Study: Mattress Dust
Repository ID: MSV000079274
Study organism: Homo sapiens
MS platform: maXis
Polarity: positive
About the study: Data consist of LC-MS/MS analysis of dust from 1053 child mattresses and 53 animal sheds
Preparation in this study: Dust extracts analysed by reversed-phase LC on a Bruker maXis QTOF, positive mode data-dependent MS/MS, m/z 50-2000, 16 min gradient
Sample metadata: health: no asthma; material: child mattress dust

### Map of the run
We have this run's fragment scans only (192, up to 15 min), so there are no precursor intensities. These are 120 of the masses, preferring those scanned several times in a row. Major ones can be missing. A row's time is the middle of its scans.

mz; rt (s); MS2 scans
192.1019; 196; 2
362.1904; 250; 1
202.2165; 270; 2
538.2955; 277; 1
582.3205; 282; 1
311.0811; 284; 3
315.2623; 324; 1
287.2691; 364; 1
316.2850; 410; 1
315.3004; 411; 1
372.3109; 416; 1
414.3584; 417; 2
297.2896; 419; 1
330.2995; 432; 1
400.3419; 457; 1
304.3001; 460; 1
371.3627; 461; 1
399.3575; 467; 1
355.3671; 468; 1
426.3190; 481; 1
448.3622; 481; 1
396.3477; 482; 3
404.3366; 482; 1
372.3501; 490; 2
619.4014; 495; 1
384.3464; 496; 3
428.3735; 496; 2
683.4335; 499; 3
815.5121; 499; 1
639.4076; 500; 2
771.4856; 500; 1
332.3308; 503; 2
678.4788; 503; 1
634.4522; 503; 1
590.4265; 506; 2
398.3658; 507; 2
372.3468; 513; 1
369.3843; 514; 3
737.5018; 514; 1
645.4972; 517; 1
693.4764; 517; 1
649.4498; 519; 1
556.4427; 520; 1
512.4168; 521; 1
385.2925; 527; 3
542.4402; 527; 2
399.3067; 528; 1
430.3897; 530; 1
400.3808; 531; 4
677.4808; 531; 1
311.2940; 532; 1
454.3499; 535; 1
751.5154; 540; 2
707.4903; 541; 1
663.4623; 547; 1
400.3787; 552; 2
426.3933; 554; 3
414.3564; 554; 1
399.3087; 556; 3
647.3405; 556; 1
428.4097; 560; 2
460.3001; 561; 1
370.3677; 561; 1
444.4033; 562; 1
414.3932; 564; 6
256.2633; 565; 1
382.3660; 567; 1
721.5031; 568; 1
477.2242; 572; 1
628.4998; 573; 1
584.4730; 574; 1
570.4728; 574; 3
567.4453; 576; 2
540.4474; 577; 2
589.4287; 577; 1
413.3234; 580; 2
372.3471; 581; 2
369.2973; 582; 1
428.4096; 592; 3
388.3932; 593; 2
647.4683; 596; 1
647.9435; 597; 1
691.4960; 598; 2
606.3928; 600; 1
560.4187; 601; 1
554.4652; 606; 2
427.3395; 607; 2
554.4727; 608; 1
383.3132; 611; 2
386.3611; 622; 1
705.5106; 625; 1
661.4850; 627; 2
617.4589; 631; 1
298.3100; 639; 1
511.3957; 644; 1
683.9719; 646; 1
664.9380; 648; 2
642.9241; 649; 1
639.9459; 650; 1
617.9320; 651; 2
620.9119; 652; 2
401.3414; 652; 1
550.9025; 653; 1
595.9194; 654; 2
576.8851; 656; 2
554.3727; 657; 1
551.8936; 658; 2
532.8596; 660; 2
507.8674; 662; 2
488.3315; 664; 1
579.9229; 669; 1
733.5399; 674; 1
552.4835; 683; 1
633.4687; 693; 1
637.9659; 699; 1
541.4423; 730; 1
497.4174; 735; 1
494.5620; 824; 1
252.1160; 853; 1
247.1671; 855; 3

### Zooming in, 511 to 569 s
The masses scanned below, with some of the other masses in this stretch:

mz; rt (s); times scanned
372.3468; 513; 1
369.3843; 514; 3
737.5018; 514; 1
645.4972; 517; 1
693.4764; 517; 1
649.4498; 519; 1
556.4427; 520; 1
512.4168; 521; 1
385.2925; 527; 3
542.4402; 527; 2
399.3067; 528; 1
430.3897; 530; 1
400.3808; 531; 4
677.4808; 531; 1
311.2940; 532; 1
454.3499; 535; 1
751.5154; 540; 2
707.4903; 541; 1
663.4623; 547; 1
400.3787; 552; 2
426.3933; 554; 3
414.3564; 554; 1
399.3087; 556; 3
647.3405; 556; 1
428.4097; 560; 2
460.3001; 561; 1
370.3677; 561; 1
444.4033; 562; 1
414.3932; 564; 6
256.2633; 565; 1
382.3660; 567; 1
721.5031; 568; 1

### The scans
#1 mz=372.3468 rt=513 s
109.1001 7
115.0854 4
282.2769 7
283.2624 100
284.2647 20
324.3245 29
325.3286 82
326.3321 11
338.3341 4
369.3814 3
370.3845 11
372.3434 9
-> Tentatively 2-hexadecanoyloxyethyl-(2-hydroxyethyl)-dimethylazanium, CCCCCCCCCCCCCCCC(=O)OCC[N+](C)(C)CCO or a related isomer (C22H46NO3, [M]+). Confidence 0.69.

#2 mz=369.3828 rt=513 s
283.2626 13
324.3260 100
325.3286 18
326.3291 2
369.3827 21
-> Neutral losses: C2H7N to 324.3260. [M+H]+ of C23H48N2O; probably Stearamidopropyl dimethylamine, CCCCCCCCCCCCCCCCCC(=O)NCCCN(C)C or a near isomer. Confidence 0.80. Class: Fatty Acyls.

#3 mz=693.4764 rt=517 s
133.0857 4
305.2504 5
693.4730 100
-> Ion C34H70NaO12+, likely [M+Na]+ of C34H70O12; structure open. Confidence 0.83. Class: Organooxygen compounds. This ion alone may not settle the call.

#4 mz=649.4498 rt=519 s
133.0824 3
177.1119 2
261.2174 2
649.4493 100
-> Tentative composition C32H66NaO11+. Confidence 0.64.

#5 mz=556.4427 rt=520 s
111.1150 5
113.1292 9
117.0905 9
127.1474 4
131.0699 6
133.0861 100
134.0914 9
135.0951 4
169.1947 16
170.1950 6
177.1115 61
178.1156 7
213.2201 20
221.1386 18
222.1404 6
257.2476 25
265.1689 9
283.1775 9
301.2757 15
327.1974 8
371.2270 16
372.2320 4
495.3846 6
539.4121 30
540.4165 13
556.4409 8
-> Neutral losses: NH3 to 539.4121. Tentatively Octaethylene glycol monododecyl ether, CCCCCCCCCCCCOCCOCCOCCOCCOCCOCCOCCOCCO or a related isomer (C28H58O9, [M+NH4]+). Confidence 0.60. Class: Organooxygen compounds.

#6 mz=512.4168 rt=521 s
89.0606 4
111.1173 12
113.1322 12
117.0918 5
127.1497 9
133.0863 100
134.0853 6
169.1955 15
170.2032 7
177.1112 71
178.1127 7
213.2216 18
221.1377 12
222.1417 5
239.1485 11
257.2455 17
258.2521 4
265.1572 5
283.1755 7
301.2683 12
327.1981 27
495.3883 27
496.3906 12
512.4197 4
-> Neutral losses: NH3 to 495.3883. Tentatively Dodecylheptaglycol, CCCCCCCCCCCCOCCOCCOCCOCCOCCOCCOCCO or a related isomer (C26H54O8, [M+NH4]+). Confidence 0.64. Class: Organooxygen compounds.

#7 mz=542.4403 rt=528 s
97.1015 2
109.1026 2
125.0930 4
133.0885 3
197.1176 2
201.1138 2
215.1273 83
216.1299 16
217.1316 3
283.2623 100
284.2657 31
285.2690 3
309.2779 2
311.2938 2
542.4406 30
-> Fragments: 283.2623 C18H35O2+, 215.1273 C11H19O4+. Tentative composition C31H60NO6+. Confidence 0.67.
Candidates for C31H60NO6 [M]+, with the chance of each:
CCCCCCCCCCCCCCCC(=O)OCC[N+](C)(C)CCOC(=O)CCCCCCCC(=O)O (in silico) 15%
something else 85%

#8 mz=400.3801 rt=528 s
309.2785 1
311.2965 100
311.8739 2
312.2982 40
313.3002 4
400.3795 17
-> Tentatively 2-hydroxyethyl-dimethyl-(2-octadecanoyloxyethyl)azanium, CCCCCCCCCCCCCCCCCC(=O)OCC[N+](C)(C)CCO or a related isomer (C24H50NO3, [M]+). Confidence 0.59.

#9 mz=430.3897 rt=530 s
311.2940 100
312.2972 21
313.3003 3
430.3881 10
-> Tentatively bis(2-hydroxyethyl)-methyl-(2-octadecanoyloxyethyl)azanium, CCCCCCCCCCCCCCCCCC(=O)OCC[N+](C)(CCO)CCO or a related isomer (C25H52NO4, [M]+). Confidence 0.62.

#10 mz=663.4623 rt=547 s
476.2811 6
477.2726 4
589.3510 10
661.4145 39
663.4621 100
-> Tentative composition C33H68NaO11+. This ion alone may not settle the call.

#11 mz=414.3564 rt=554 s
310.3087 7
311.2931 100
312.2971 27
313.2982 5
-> The ion is C24H48NO4+. This scan alone may not settle the call. Confidence 0.94.

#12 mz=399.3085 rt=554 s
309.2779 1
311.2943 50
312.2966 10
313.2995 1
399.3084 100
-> Tentatively 2-[2-[2-(2-tridecan-7-yloxyethoxy)ethoxy]ethoxy]ethanol, CCCCCCC(CCCCCC)OCCOCCOCCOCCO or a related isomer (C21H44O5, [M+Na]+). Confidence 0.52. Class: Organooxygen compounds. This ion alone may not settle the call.

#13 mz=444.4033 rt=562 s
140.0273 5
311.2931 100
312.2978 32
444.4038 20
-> Tentative composition C26H54NO4+. This scan alone may not settle the call. Confidence 0.77.

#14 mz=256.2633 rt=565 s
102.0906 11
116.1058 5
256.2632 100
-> Ion C16H34NO+, likely [M+H]+ of C16H33NO; structure open. Confidence 1.00. Class: Fatty Acyls.
Candidates for C16H33NO [M+H]+, with the chance of each:
N-methylpentadecanamide, CCCCCCCCCCCCCCC(=O)NC 13%
N,N-dimethyltetradecanamide, CCCCCCCCCCCCCC(=O)N(C)C 11%
something else 76%

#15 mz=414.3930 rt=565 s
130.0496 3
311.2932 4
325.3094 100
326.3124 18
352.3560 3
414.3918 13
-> Ion C25H52NO3+, likely [M]+ of C25H52NO3; structure open. Confidence 0.84.
Candidates for C25H52NO3 [M]+, with the chance of each:
CCCCCCCCCCCCCCCCCC(=O)OCCC[N+](C)(C)CCO (in silico) 11%
something else 89%

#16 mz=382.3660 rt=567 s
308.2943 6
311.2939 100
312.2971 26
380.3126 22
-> Fragments: 311.2939 C20H39O2+, 308.2943 C20H38NO+. Tentative composition C24H48NO2+. Confidence 0.76.

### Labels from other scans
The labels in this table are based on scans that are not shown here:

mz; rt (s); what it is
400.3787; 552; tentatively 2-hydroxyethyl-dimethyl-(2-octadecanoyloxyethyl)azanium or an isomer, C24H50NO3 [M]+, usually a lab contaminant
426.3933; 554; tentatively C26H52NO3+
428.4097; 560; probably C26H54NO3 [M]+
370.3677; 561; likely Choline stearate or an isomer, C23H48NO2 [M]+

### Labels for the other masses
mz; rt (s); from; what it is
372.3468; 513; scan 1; tentatively 2-hexadecanoyloxyethyl-(2-hydroxyethyl)-dimethylazanium or an isomer, C22H46NO3 [M]+
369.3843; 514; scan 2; likely Stearamidopropyl dimethylamine or an isomer, C23H48N2O [M+H]+, usually a lab contaminant
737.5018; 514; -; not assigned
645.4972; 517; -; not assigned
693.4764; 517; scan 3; probably C34H70O12 [M+Na]+
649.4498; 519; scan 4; tentatively C32H66NaO11+
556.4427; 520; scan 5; tentatively Octaethylene glycol monododecyl ether or an isomer, C28H58O9 [M+NH4]+, usually a lab contaminant
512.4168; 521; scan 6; tentatively Dodecylheptaglycol or an isomer, C26H54O8 [M+NH4]+, usually a lab contaminant
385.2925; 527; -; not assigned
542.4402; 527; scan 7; tentatively C31H60NO6+
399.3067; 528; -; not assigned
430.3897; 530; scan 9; tentatively bis(2-hydroxyethyl)-methyl-(2-octadecanoyloxyethyl)azanium or an isomer, C25H52NO4 [M]+, usually a lab contaminant
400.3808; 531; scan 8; tentatively 2-hydroxyethyl-dimethyl-(2-octadecanoyloxyethyl)azanium or an isomer, C24H50NO3 [M]+, usually a lab contaminant
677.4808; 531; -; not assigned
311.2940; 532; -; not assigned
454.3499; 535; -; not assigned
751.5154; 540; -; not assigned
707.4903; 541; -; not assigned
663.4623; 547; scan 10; tentatively C33H68NaO11+
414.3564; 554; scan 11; probably C24H48NO4+
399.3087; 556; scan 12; tentatively 2-[2-[2-(2-tridecan-7-yloxyethoxy)ethoxy]ethoxy]ethanol or an isomer, C21H44O5 [M+Na]+, usually a lab contaminant
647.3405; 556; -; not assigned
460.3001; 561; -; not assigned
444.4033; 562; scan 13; tentatively C26H54NO4+
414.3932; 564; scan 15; probably C25H52NO3 [M]+
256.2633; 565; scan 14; probably C16H33NO [M+H]+
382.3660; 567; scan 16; tentatively C24H48NO2+
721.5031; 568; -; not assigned